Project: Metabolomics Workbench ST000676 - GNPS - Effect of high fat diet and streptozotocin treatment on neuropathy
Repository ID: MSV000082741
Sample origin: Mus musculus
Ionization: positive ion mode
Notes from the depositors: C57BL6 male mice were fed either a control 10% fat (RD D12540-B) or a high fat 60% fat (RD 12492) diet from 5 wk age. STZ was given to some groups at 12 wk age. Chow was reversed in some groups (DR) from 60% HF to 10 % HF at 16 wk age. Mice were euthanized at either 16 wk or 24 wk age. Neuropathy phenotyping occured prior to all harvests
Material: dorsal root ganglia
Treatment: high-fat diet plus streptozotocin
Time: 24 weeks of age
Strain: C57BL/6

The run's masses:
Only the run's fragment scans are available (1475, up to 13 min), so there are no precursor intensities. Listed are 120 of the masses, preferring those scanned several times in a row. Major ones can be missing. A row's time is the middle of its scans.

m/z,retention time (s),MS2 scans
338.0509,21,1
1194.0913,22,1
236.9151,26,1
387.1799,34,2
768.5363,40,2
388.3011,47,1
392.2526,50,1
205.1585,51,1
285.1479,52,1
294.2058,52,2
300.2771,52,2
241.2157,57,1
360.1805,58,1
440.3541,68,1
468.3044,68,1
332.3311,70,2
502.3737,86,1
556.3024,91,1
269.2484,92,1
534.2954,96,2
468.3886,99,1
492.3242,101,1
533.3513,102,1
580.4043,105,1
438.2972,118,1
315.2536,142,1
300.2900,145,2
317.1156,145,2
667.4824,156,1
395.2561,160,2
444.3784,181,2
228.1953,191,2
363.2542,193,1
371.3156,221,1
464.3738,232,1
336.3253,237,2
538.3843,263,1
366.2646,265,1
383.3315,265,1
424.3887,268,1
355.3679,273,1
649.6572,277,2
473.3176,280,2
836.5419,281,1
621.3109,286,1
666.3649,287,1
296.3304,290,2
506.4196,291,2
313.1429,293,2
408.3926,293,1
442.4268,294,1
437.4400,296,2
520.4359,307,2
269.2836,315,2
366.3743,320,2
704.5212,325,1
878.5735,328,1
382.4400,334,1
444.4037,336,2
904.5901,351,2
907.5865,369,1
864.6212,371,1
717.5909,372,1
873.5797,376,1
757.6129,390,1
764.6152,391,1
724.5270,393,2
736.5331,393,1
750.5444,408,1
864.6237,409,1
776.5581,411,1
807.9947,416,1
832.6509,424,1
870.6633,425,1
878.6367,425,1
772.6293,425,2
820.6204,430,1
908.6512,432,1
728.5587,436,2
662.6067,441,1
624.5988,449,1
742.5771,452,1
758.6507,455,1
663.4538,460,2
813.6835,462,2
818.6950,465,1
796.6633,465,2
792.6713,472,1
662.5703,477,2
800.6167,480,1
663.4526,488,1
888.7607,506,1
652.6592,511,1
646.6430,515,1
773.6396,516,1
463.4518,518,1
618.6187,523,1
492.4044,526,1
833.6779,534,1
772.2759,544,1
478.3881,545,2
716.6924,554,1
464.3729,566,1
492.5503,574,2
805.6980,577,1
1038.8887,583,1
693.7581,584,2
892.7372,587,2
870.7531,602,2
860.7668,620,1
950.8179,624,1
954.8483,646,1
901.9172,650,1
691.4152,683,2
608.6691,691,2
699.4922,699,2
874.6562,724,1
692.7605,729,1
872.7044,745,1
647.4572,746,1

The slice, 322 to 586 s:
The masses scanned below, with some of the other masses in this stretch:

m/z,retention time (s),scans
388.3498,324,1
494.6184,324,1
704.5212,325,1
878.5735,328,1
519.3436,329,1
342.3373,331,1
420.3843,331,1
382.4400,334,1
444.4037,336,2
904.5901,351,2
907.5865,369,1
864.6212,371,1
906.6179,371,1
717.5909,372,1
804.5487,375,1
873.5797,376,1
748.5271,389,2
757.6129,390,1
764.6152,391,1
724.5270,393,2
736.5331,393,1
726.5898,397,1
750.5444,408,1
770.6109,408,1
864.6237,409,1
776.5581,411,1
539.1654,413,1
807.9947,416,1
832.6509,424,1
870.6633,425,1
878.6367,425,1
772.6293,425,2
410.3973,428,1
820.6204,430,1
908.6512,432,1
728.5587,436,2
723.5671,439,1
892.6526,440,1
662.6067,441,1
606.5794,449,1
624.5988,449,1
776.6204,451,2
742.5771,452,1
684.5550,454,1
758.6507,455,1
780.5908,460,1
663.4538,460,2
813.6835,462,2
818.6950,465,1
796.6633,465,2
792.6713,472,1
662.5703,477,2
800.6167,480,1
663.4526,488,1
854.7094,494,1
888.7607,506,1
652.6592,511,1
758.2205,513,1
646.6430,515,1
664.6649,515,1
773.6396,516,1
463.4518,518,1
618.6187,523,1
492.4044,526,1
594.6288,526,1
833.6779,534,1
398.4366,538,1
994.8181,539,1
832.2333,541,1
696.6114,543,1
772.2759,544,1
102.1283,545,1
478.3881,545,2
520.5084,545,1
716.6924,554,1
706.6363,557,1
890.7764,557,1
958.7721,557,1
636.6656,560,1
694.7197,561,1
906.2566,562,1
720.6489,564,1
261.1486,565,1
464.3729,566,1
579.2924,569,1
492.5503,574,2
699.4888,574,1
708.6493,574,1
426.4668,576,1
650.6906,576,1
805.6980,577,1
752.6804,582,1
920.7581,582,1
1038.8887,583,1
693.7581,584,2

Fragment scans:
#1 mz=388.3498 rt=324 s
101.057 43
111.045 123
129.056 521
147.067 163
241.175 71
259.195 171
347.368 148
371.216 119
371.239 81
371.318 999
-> By mass alone: 129.056 C6H9O3+, 111.045 C6H7O2+. Formula: undetermined. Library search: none.

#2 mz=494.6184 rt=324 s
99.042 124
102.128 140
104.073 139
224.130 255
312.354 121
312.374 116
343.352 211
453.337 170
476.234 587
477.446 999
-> By mass alone: 102.128 C6H16N+. Formula: undetermined. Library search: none.

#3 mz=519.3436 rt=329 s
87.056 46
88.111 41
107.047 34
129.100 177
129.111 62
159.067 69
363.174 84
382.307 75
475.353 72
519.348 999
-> Ion formula probably C29H52KO5+. This ion alone may not settle the call.

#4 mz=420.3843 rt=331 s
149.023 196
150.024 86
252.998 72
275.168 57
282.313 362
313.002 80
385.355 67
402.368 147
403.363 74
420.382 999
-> Ion formula probably C27H50NO2+.

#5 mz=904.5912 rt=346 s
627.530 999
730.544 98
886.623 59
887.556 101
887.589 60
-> phosphatidylinositol; PI 38:4; C47H83O13P; [M+NH4]+.
Peak formulas, by exact mass: 730.544: C40H76NO10+

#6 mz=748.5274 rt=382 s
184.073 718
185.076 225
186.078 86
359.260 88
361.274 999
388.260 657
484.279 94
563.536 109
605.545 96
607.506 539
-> Composition C43H75NO7P+; not identified further. (p = 1.00). Class: Glycerophospholipids.
Peak formulas, by exact mass: 184.073: C5H15NO4P+ | 359.260: C23H35O3+ | 361.274: C23H37O3+ | 388.260: C20H39NO4P+

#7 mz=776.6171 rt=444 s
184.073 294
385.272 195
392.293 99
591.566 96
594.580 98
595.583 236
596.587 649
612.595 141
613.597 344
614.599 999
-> Ion formula probably C43H87NO8P+. This scan alone may not settle the call. (p = 0.70).
Peak formulas, by exact mass: 184.073: C5H15NO4P+ | 594.580: C38H76NO3+ | 595.583: C42H75O+ | 612.595: C38H78NO4+

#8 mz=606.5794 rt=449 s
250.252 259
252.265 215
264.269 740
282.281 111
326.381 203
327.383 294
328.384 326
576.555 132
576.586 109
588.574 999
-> Level 3: Cer 39:2;O2 | C39H75NO3 | [M+H]+.
Peak formulas, by exact mass: 250.252: C17H32N+ | 264.269: C18H34N+ | 282.281: C18H36NO+ | 588.574: C39H74NO2+ (H2O lost)

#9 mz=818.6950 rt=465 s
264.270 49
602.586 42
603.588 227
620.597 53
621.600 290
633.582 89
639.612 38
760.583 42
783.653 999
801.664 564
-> Ion formula probably C46H93N2O9+. What was isolated is the M+1 isotope of that ion.

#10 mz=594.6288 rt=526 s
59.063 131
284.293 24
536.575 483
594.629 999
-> Reads as inorganic or metal-containing ion. (p = 0.80)

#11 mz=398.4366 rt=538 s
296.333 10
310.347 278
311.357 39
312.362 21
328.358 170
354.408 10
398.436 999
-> Composition C26H56NO+; not identified further. This scan alone may not settle the call. (p = 0.92).
Peak formulas, by exact mass: 310.347: C21H44N+ (C5H12O lost) | 312.362: C21H46N+ (C5H10O lost) | 328.358: C21H46NO+ (C5H10 lost) | 398.436: C26H56NO+ (precursor)

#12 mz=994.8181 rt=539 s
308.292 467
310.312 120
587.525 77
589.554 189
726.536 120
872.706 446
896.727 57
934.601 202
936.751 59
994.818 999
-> Ion formula probably C59H113NO8P+. (p = 0.80). Class: Glycerophospholipids.
Structure candidates for C59H112NO8P [M+H]+, most likely first: CCCCCCCCC=CCCCCCCCC(=O)NCCOP(=O)(O)OCC(COC=CCCCCCCCCCCCCCCCCCC)OC(=O)CCCCC=CCCCCCCCCC (0.04) | CCCCCCC=CCCCCCCCCCC(=O)NCCOP(=O)(O)OCC(COC=CCCCCCCCCCCCCCCCC)OC(=O)CCCCCCCCCC=CCCCCCC (0.03) | CCCCCCC=CCCCCCCCCCC(=O)NCCOP(=O)(O)OCC(COC=CCCCCCCCCCCCCCCCC)OC(=O)CCCCC=CCCCCCCCCCCC (0.03) | other (0.90)
Peak formulas, by exact mass: 310.312: C20H40NO+ | 589.554: C39H73O3+ | 872.706: C50H99NO8P+ | 896.727: C56H99NO5P+ | 936.751: C56H105O8P+• | 994.818: C59H113NO8P+ (precursor)

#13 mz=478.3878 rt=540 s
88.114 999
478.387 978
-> Ion formula probably C29H52NO4+. This scan alone may not settle the call.

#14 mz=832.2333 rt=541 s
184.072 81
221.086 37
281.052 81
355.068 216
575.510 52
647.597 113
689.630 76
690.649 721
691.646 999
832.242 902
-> Reads as siloxane background ion. This scan alone may not settle the call. (p = 0.91)

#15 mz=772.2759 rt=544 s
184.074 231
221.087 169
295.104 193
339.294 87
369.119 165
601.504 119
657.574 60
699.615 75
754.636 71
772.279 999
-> Reads as siloxane background ion. This scan alone may not settle the call. (p = 0.93)

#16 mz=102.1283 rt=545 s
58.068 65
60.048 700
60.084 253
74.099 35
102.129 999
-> Ion formula probably C6H16N+.

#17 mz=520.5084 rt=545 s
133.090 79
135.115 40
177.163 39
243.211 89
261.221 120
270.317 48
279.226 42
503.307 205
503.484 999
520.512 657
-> Likely formula C34H62O2 ([M+NH4]+, ion C34H66NO2+). (p = 0.83).
Structure candidates for C34H62O2 [M+NH4]+, most likely first: CCCCCC=CCC=CCC=CCCCCC(=O)OCCCCCCCCCCCCCCCC (in silico) (0.14) | 14-methylpentadecyl (9Z,12Z,15Z)-octadeca-9,12,15-trienoate, CCC=CCC=CCC=CCCCCCCCC(=O)OCCCCCCCCCCCCCC(C)C (0.08) | 13-methylpentadecyl (9Z,12Z,15Z)-octadeca-9,12,15-trienoate, CCC=CCC=CCC=CCCCCCCCC(=O)OCCCCCCCCCCCCC(C)CC (0.04) | other (0.74)
Peak formulas, by exact mass: 243.211: C18H27+ | 261.221: C18H29O+ | 270.317: C18H40N+ | 503.484: C34H63O2+ (NH3 lost) | 520.512: C34H66NO2+ (precursor)

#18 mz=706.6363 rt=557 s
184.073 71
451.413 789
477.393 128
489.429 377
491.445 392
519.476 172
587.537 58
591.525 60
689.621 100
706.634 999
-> Ranked ion formulas (unconfirmed): C44H84NO5+, score 0.46. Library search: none.

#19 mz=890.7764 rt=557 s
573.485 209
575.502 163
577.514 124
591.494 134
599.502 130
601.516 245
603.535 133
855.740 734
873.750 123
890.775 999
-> Mass differences fit NH3 to 873.750, H2O + NH3 to 855.740. Formula: undetermined. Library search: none.

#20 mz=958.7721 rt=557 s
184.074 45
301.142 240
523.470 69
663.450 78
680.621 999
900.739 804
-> Ion formula probably C56H105NNaO9+. This ion alone may not settle the call. (p = 0.59).
Peak formulas, by exact mass: 301.142: C16H22NaO4+

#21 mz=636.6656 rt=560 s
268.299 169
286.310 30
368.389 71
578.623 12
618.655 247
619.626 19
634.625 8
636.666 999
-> Tentatively N-[(2S,3R)-3-hydroxyoctadecan-2-yl]tetracosanamide, CCCCCCCCCCCCCCCCCCCCCCCC(=O)NC(C)C(O)CCCCCCCCCCCCCCC or a related isomer (C42H85NO2, [M+H]+). (p = 0.53).
Peak formulas, by exact mass: 268.299: C18H38N+ | 286.310: C18H40NO+ | 368.389: C24H50NO+ | 578.623: C39H80NO+ (C3H6O lost) | 618.655: C42H84NO+ (H2O lost) | 636.666: C42H86NO2+ (precursor)

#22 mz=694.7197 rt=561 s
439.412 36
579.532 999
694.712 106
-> Reads as inorganic or metal-containing ion. This scan alone may not settle the call. (p = 0.75)

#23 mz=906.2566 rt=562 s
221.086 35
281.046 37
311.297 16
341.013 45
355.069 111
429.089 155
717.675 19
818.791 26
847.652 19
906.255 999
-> Reads as siloxane background ion. (p = 0.95)

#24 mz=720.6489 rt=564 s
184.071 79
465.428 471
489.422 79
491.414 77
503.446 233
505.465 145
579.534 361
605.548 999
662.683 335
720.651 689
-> Ion formula probably C45H86NO5+. (p = 0.67).
Peak formulas, by exact mass: 465.428: C30H57O3+ | 503.446: C33H59O3+ | 505.465: C33H61O3+ | 579.534: C37H71O4+ | 605.548: C39H73O4+ | 720.651: C45H86NO5+ (precursor)

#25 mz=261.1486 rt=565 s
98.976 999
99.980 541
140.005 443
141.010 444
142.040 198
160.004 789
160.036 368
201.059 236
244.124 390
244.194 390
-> Mass differences fit NH3 to 244.124. Formula: undetermined. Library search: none.

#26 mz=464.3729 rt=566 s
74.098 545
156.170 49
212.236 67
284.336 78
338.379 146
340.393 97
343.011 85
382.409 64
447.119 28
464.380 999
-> Composition C28H50NO4+; not identified further. This scan alone may not settle the call.

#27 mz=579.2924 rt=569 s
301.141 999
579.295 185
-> Composition C32H44NaO8+; not identified further. This scan alone may not settle the call. (p = 0.92).
Peak formulas, by exact mass: 301.141: C16H22NaO4+ | 579.295: C32H44NaO8+ (precursor)

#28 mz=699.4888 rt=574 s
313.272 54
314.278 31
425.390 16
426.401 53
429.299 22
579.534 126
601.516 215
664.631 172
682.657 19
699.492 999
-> Ion formula probably C37H73NaO8P+. This scan alone may not settle the call. (p = 0.69).
Peak formulas, by exact mass: 313.272: C19H37O3+ | 429.299: C20H46O7P+ | 579.534: C35H72NaO4+ | 601.516: C37H70NaO4+ (H3PO4 lost) | 699.492: C37H73NaO8P+ (precursor)

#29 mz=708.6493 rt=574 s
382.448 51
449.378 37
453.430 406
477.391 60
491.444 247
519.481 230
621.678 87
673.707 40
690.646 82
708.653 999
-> Ion formula probably C44H86NO5+. This scan alone may not settle the call. (p = 0.74).
Peak formulas, by exact mass: 453.430: C29H57O3+ | 491.444: C32H59O3+ | 519.481: C34H63O3+ | 708.653: C44H86NO5+ (precursor)

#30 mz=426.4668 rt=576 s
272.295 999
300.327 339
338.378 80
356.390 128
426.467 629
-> Likely formula C28H59NO ([M+H]+, ion C28H60NO+). (p = 0.71).
Peak formulas, by exact mass: 272.295: C17H38NO+ | 300.327: C19H42NO+ | 338.378: C23H48N+ (C5H12O lost) | 356.390: C23H50NO+ (C5H10 lost) | 426.467: C28H60NO+ (precursor)

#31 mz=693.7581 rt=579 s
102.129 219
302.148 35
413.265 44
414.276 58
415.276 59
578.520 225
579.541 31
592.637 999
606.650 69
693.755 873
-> Reads as inorganic or metal-containing ion. This scan alone may not settle the call. (p = 0.78)

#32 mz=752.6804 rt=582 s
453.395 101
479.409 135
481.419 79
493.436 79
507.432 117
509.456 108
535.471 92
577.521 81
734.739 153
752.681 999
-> Ion formula probably C46H90NO6+. This scan alone may not settle the call.

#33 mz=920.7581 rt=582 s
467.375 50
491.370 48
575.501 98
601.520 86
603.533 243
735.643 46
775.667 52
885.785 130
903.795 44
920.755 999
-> Ion formula probably C59H100NO6+. What was isolated is the M+2 isotope of that ion. (p = 0.74)

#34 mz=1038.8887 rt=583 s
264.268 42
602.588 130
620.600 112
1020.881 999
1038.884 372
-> Likely formula C62H119NO10 ([M+H]+, ion C62H120NO10+). (p = 0.98). Class: Sphingolipids.
Peak formulas, by exact mass: 264.268: C18H34N+ | 602.588: C40H76NO2+ | 620.600: C40H78NO3+ | 1020.881: C62H118NO9+ (H2O lost) | 1038.884: C62H120NO10+ (precursor)

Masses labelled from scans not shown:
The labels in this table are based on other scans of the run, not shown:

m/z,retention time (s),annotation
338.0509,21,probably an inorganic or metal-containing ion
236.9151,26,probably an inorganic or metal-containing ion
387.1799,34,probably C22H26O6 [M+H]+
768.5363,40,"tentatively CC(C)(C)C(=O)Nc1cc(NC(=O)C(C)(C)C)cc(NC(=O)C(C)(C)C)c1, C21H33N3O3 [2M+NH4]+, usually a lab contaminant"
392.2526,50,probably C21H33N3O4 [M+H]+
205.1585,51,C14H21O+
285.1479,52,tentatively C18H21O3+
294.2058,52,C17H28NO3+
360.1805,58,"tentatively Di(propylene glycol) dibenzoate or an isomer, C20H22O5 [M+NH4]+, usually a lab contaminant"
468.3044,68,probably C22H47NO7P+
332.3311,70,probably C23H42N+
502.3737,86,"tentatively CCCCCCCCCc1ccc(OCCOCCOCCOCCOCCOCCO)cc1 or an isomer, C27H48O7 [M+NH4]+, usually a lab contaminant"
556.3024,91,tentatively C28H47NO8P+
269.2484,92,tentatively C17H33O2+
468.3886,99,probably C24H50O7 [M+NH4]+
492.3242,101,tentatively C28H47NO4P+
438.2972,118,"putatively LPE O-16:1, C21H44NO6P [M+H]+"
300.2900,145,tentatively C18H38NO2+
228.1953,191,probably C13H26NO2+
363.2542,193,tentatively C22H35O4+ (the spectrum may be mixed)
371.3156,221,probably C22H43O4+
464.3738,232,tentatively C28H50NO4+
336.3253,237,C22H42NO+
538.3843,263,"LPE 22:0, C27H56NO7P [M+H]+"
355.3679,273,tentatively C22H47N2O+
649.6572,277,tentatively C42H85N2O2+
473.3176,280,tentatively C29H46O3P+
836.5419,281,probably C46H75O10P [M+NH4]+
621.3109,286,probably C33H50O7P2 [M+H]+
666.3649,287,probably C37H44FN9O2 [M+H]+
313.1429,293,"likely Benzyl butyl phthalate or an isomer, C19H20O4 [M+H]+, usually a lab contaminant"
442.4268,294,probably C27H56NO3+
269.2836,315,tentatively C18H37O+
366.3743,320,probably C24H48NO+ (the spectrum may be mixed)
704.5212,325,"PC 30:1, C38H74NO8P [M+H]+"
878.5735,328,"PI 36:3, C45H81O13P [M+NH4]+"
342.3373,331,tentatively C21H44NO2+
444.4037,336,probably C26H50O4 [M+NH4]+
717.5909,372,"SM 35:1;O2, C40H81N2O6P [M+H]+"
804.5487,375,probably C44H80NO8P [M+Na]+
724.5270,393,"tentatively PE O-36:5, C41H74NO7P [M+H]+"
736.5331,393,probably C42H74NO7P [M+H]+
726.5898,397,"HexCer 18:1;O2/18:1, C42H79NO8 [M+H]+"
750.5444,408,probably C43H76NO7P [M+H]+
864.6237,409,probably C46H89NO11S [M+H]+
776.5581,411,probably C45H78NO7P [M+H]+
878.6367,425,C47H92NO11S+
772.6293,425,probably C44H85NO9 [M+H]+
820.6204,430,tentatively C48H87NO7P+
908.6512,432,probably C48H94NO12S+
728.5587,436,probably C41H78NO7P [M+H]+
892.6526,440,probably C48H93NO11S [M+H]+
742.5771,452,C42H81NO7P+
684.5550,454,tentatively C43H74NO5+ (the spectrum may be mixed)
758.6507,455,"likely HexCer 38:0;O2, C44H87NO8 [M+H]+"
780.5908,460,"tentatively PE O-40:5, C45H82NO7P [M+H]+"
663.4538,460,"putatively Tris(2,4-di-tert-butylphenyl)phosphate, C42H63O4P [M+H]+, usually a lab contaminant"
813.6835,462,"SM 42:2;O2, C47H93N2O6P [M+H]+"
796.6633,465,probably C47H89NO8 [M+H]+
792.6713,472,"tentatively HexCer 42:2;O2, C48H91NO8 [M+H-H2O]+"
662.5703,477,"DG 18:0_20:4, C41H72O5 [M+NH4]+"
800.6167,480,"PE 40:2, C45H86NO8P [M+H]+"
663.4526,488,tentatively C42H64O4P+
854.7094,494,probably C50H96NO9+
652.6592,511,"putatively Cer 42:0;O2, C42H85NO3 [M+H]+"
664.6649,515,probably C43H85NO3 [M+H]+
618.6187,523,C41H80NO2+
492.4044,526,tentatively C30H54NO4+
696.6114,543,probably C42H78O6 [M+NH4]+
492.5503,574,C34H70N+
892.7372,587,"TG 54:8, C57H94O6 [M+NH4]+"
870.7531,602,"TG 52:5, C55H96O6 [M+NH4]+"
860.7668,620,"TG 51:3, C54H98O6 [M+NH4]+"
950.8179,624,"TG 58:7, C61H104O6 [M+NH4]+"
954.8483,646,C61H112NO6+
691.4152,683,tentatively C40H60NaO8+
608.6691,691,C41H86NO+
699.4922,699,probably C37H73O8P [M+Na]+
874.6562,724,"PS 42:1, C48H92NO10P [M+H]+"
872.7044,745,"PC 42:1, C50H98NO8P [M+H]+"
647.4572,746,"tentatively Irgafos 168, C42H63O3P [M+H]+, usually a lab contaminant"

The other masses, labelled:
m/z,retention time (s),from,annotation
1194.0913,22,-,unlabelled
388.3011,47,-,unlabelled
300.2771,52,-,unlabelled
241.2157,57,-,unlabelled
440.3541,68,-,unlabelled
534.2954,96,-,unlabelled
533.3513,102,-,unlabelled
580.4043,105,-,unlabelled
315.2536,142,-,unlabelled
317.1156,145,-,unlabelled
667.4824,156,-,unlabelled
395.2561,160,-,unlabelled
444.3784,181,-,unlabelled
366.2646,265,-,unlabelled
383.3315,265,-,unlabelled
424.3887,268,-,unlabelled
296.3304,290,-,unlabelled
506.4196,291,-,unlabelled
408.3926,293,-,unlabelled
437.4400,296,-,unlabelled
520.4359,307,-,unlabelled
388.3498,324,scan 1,unlabelled
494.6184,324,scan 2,unlabelled
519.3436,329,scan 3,tentatively C29H52KO5+
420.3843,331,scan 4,tentatively C27H50NO2+
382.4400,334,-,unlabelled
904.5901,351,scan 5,"PI 38:4, C47H83O13P [M+NH4]+"
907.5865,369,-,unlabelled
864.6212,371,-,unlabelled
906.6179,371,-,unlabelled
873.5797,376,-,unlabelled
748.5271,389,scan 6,C43H75NO7P+
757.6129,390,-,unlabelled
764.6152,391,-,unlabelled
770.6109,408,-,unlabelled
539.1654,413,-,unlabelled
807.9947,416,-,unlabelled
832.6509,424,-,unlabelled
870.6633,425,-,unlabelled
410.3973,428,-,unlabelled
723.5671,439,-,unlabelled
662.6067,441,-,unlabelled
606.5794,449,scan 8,"Cer 39:2;O2, C39H75NO3 [M+H]+"
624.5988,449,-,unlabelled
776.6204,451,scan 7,tentatively C43H87NO8P+
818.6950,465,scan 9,perhaps an isotope peak of C46H93N2O9+
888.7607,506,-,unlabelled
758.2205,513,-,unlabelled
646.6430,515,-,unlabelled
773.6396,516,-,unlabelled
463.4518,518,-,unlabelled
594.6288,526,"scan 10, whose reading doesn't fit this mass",unlabelled
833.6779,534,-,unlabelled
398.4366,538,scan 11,probably C26H56NO+
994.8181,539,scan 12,tentatively C59H113NO8P+
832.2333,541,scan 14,probably a siloxane background ion
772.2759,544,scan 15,probably a siloxane background ion
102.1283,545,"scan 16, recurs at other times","tentatively C6H16N+ (perhaps background, or a peak's tail)"
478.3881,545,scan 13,tentatively C29H52NO4+
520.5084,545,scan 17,probably C34H62O2 [M+NH4]+
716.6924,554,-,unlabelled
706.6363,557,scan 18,unlabelled
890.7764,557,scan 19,unlabelled
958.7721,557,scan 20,tentatively C56H105NNaO9+
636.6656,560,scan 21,"tentatively N-[(2S,3R)-3-hydroxyoctadecan-2-yl]tetracosanamide or an isomer, C42H85NO2 [M+H]+"
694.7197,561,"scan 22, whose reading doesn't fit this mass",unlabelled
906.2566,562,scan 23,probably a siloxane background ion
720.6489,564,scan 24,tentatively C45H86NO5+
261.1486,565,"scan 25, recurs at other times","unlabelled (perhaps background, or a peak's tail)"
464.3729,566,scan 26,probably C28H50NO4+
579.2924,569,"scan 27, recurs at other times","probably C32H44NaO8+ (perhaps background, or a peak's tail)"
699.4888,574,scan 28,tentatively C37H73NaO8P+
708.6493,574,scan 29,tentatively C44H86NO5+
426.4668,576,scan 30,probably C28H59NO [M+H]+
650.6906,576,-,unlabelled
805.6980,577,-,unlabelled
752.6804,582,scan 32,tentatively C46H90NO6+
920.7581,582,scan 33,perhaps an isotope peak of C59H100NO6+
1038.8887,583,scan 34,probably C62H119NO10 [M+H]+
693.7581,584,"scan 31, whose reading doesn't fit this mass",unlabelled
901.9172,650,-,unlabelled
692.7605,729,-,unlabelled